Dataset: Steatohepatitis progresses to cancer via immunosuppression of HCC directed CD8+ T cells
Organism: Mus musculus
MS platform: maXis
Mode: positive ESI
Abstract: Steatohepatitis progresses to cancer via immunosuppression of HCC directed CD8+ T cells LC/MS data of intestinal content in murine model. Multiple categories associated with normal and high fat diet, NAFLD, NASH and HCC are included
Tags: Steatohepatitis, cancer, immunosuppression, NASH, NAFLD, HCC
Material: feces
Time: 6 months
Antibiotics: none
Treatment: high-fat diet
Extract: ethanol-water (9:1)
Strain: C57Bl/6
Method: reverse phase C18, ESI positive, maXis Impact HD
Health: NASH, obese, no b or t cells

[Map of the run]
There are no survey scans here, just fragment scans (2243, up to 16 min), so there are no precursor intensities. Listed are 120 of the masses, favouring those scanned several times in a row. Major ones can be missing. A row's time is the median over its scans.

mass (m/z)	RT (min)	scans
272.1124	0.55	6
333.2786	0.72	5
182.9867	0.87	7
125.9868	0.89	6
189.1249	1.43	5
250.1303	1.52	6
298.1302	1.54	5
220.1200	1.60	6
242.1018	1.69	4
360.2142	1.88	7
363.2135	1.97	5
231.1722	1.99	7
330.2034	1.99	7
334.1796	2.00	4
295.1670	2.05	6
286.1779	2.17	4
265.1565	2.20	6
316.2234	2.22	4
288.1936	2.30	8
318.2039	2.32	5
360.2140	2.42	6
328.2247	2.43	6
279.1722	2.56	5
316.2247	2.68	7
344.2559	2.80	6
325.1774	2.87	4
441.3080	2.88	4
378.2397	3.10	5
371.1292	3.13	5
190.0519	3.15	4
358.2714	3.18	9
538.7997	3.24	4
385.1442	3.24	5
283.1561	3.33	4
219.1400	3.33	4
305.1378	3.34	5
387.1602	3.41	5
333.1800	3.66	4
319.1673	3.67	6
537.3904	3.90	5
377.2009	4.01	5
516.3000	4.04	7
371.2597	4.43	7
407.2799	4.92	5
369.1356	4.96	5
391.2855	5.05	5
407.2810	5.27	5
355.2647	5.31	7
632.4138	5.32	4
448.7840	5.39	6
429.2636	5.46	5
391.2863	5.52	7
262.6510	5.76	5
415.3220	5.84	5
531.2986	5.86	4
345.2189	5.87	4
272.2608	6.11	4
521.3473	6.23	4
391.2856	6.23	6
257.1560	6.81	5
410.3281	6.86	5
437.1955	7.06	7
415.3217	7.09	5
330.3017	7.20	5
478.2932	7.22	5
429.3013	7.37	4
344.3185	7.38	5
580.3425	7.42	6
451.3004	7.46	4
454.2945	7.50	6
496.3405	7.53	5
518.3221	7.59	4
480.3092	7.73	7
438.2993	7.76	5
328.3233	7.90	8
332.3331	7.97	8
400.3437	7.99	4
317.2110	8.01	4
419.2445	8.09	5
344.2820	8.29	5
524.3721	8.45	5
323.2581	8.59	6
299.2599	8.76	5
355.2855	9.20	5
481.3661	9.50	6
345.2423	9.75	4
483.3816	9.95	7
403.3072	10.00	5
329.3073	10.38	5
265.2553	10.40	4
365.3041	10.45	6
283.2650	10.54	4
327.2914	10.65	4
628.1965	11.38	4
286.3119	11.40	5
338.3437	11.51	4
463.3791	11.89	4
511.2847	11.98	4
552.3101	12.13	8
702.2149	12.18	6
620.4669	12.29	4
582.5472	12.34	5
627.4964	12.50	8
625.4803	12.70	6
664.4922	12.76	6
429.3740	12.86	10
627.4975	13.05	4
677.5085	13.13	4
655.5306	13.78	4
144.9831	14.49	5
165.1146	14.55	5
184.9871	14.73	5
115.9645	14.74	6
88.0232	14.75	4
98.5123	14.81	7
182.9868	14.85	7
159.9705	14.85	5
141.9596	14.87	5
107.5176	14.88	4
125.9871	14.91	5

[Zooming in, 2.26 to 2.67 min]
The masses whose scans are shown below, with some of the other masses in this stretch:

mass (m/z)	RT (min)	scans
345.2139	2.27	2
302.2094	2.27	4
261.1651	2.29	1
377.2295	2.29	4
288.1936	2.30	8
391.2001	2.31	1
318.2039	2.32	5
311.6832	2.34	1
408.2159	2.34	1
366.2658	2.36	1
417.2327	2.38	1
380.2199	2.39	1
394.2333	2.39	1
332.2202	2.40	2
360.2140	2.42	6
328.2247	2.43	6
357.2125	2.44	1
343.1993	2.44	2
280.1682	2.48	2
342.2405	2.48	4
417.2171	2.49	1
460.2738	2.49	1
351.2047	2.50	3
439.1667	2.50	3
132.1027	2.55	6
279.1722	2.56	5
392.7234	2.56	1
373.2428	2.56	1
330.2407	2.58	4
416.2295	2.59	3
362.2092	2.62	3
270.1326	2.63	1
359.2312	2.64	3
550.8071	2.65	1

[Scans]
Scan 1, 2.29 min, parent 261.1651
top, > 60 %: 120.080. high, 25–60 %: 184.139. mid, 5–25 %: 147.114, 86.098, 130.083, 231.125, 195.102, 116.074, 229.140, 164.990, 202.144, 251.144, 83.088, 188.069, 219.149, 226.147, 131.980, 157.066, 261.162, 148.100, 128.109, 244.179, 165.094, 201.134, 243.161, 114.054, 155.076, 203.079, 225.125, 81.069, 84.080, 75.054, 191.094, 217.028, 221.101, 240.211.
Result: Losses from the precursor: CH4O to 229.140. By mass alone: 84.080 C5H10N+, 75.054 C2H7N2O+. Formula: undetermined. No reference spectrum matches.

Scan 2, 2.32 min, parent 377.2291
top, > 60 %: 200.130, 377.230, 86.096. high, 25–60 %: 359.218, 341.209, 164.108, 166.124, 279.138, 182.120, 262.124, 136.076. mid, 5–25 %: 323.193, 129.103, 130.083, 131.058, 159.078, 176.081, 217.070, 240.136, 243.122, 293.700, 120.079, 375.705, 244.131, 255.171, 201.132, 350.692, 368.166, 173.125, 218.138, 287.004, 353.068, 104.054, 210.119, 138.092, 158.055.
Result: Ion C17H33N2O7+, likely [M+H]+ of C17H32N2O7; structure open. A better scan would help confirm this. (p = 0.71).
Peak assignments: 377.230: precursor; 359.218: C17H31N2O6+ loss of H2O; 341.209: C17H29N2O5+ loss of 2 H2O; 255.171: C13H23N2O3+; 243.122: C12H19O5+; 218.138: C10H20NO4+; 217.070: C9H13O6+; 200.130: C10H18NO3+; 166.124: C10H16NO+; 164.108: C10H14NO+; 159.078: C6H11N2O3+; 138.092: C8H12NO+; 136.076: C8H10NO+; 129.103: C6H13N2O+; 120.079: C8H10N+; 86.096: C5H12N+

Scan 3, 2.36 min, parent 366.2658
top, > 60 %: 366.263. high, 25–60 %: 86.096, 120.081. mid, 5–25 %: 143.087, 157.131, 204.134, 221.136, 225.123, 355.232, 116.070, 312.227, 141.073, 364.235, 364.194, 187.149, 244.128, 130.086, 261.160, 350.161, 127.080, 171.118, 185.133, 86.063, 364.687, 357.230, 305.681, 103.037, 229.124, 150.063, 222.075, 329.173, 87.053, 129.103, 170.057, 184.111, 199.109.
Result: By mass alone: 116.070 C5H10NO2+, 86.096 C5H12N+. Formula: undetermined. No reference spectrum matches.

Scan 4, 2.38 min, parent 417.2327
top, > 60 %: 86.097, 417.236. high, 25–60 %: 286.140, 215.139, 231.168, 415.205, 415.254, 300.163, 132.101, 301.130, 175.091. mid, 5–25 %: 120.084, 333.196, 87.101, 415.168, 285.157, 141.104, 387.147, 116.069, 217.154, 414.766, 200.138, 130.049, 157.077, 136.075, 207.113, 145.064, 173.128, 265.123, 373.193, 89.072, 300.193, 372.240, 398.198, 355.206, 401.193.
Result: Ion C18H33N4O7+, likely [M+H]+ of C18H32N4O7; structure open. A better scan would help confirm this. (p = 0.74).
Peak assignments: 417.236: precursor; 373.193: C17H29N2O7+ loss of CH4N2; 300.193: C14H26N3O4+; 286.140: C12H20N3O5+; 231.168: C11H23N2O3+; 217.154: C10H21N2O3+; 215.139: C10H19N2O3+; 207.113: C11H15N2O2+; 200.138: C9H18N3O2+; 173.128: C8H17N2O2+; 157.077: C10H9N2+; 145.064: C10H9O+; 141.104: C7H13N2O+; 136.075: C8H10NO+; 132.101: C6H14NO2+; 89.072: C3H9N2O+; 86.097: C5H12N+

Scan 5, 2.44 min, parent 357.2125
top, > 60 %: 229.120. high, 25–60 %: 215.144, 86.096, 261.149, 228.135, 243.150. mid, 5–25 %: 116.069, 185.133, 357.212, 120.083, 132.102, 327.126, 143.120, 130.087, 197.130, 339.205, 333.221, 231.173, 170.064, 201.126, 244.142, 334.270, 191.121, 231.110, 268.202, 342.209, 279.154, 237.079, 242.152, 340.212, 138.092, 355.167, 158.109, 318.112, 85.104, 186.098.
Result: By mass alone: 116.069 C5H10NO2+, 86.096 C5H12N+. Formula candidates: C16H29N4O5+, score 0.24. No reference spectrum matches.

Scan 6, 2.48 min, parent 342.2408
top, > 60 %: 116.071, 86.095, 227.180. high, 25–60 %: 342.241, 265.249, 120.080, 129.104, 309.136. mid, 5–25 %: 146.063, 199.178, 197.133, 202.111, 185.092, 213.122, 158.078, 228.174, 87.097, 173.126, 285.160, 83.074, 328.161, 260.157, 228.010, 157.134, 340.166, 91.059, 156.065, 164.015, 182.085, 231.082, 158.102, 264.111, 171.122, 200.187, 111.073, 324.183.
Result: The ion is C17H32N3O4+. A better scan would help confirm this.

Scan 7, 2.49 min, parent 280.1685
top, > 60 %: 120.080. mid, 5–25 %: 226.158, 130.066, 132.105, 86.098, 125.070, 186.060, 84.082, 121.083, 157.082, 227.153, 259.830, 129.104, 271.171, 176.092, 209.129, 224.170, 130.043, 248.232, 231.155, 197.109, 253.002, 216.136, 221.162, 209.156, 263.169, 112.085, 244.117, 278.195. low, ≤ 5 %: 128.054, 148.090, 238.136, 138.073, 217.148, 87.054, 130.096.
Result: Formula candidates: C19H22NO+, score 0.74. The first would be C19H21NO as [M+H]+. Under C19H22NO+: fragments: 226.158 C16H20N+, 216.136 C14H18NO+, 130.066 C9H8N+, 120.080 C8H10N+, 86.098 C5H12N+, 84.082 C5H10N+. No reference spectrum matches.

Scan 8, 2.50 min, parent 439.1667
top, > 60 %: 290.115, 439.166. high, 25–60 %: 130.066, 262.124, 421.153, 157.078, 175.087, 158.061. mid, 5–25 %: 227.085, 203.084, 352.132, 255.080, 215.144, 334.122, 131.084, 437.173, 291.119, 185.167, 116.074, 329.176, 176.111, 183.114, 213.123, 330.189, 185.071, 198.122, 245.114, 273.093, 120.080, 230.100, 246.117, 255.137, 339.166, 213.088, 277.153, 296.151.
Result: By mass alone: 130.066 C9H8N+. Formula candidates: C17H32N2O7PS+, score 0.10. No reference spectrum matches.

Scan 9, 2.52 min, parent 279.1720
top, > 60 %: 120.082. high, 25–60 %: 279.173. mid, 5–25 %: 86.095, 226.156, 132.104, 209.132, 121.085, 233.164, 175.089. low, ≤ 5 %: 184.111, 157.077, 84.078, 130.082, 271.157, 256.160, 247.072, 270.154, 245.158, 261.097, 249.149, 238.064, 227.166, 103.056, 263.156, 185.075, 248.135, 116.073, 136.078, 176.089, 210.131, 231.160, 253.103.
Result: Tentatively H-Phe-Leu-OH, CC(C)CC(NC(=O)C(N)Cc1ccccc1)C(=O)O or a related isomer (C15H22N2O3, [M+H]+). (p = 0.52). Likely class: Carboxylic acids and derivatives.
Peak assignments: 279.173: precursor; 233.164: C14H21N2O+ loss of CH2O2; 184.111: C13H14N+; 132.104: C6H14NO2+; 120.082: C8H10N+; 86.095: C5H12N+

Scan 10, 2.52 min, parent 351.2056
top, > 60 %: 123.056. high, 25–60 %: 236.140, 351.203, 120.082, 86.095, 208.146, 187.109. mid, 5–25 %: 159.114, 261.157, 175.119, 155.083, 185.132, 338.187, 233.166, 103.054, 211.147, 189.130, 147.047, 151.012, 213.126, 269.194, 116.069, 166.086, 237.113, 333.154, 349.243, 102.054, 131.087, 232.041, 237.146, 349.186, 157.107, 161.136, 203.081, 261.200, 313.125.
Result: Ion C17H27N4O4+, likely [M+H]+ of C17H26N4O4; structure open. (p = 0.83). Likely class: Carboxylic acids and derivatives. A better scan would help confirm this.
Peak assignments: 351.203: precursor; 236.140: C12H18N3O2+; 233.166: C14H21N2O+; 203.081: C11H11N2O2+; 187.109: C8H15N2O3+; 185.132: C14H17+; 175.119: C6H15N4O2+; 166.086: C9H12NO2+; 159.114: C7H15N2O2+; 157.107: C6H13N4O+; 131.087: C10H11+; 123.056: C6H7N2O+; 120.082: C8H10N+; 103.054: C8H7+; 102.054: C4H8NO2+; 86.095: C5H12N+

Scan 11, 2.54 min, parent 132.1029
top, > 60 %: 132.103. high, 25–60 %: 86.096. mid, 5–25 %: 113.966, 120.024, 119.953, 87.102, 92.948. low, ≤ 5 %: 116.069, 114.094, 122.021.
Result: Ion C6H14NO2+, likely [M+H]+ of C6H13NO2; structure open. A better scan would help confirm this. (p = 0.88).
Candidates for C6H13NO2 [M+H]+, with the chance of each: Isoleucine, CCC(C)C(N)C(=O)O (0.27); Leucine, CC(C)CC(N)C(=O)O (0.05); other (0.68)
Peak assignments: 132.103: precursor; 116.069: C5H10NO2+ loss of CH4; 86.096: C5H12N+ loss of CH2O2

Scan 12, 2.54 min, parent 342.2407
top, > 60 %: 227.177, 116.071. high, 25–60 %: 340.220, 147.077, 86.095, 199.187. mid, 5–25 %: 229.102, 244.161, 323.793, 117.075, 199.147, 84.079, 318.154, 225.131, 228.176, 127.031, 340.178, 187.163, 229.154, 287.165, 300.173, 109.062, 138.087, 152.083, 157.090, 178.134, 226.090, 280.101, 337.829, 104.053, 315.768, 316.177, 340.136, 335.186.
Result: Ion C17H32N3O4+, likely [M+H]+ of C17H31N3O4; structure open. A better scan would help confirm this. (p = 0.92).
Peak assignments: 229.154: C11H21N2O3+; 228.176: C16H22N+; 227.177: C12H23N2O2+; 199.147: C15H19+; 178.134: C10H16N3+; 147.077: C5H11N2O3+; 138.087: C3H12N3O3+; 116.071: C5H10NO2+; 109.062: C2H9N2O3+; 86.095: C5H12N+; 84.079: C5H10N+

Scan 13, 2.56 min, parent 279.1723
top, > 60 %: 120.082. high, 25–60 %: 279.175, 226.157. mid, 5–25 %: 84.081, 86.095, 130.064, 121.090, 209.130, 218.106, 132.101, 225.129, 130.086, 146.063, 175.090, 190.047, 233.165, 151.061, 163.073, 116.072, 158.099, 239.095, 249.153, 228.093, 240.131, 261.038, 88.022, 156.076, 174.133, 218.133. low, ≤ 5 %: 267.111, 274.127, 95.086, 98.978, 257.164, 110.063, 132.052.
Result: Tentative composition C15H23N2O3+. (p = 0.66). Likely class: Carboxylic acids and derivatives.
Peak assignments: 233.165: C14H21N2O+ loss of CH2O2; 209.130: C11H17N2O2+ loss of C4H6O; 132.101: C6H14NO2+; 130.086: C6H12NO2+; 130.064: C9H8N+; 120.082: C8H10N+; 116.072: C5H10NO2+; 95.086: C7H11+; 86.095: C5H12N+; 84.081: C5H10N+

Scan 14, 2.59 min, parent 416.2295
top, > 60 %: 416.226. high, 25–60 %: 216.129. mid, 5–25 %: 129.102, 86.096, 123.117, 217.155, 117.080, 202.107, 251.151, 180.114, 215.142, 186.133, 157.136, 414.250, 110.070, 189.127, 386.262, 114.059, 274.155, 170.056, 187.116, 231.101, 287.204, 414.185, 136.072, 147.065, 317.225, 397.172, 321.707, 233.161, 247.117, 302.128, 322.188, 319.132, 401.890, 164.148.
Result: Tentative composition C20H34NO8+. A better scan would help confirm this.

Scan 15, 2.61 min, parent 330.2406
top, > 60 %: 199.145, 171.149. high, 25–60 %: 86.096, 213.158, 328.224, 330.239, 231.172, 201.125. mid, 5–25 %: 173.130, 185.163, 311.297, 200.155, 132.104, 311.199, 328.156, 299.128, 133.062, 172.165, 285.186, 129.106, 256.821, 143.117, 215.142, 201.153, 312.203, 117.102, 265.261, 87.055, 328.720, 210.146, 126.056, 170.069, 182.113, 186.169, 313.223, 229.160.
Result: Ion C16H32N3O4+, likely [M+H]+ of C16H31N3O4; structure open. A better scan would help confirm this. (p = 0.89).
Peak assignments: 330.239: precursor; 231.172: C11H23N2O3+ loss of C5H9NO; 215.142: C15H19O+; 213.158: C11H21N2O2+; 210.146: C7H20N3O4+; 201.125: C9H17N2O3+; 199.145: C10H19N2O2+; 185.163: C10H21N2O+; 182.113: C5H16N3O4+; 173.130: C8H17N2O2+; 171.149: C9H19N2O+; 143.117: C7H15N2O+; 133.062: C4H9N2O3+; 126.056: C6H8NO2+; 117.102: C5H13N2O+; 87.055: C3H7N2O+; 86.096: C5H12N+

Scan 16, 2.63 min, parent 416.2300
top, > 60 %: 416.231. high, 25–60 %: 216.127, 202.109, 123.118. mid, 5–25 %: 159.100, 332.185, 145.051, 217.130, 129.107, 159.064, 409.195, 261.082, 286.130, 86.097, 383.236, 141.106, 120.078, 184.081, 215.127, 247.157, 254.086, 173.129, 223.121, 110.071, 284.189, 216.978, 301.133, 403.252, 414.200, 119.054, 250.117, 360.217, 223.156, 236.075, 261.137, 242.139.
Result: Losses from the precursor: C5H8O4 to 284.189. By mass alone: 123.118 C9H15+, 86.097 C5H12N+. Formula: undetermined. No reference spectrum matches.

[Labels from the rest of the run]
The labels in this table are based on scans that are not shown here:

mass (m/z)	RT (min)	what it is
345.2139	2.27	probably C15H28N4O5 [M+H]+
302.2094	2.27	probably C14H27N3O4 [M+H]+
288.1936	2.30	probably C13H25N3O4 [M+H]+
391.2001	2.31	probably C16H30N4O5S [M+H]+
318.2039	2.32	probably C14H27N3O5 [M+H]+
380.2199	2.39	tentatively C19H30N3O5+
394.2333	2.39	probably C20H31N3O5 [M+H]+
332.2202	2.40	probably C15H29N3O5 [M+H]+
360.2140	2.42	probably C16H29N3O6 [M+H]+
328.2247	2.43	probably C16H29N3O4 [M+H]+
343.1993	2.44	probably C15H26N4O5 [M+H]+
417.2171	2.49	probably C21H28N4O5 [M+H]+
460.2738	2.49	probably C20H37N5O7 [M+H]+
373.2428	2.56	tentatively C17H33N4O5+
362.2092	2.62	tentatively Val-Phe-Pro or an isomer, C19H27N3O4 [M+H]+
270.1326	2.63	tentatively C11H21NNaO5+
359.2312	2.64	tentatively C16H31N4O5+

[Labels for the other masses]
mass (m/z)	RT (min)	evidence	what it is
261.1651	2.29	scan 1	unknown
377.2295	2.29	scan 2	probably C17H32N2O7 [M+H]+
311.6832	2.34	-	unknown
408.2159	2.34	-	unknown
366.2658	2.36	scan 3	unknown
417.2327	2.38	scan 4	probably C18H32N4O7 [M+H]+
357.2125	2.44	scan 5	unknown
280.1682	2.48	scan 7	unknown
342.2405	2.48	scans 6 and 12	probably C17H31N3O4 [M+H]+
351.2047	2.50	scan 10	probably C17H26N4O4 [M+H]+
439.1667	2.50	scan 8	unknown
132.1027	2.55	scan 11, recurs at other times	probably C6H13NO2 [M+H]+ (perhaps background, or a peak's tail)
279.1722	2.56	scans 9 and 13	tentatively H-Phe-Leu-OH or an isomer, C15H22N2O3 [M+H]+
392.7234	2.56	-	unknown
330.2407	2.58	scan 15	probably C16H31N3O4 [M+H]+
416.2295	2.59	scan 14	tentatively C20H34NO8+
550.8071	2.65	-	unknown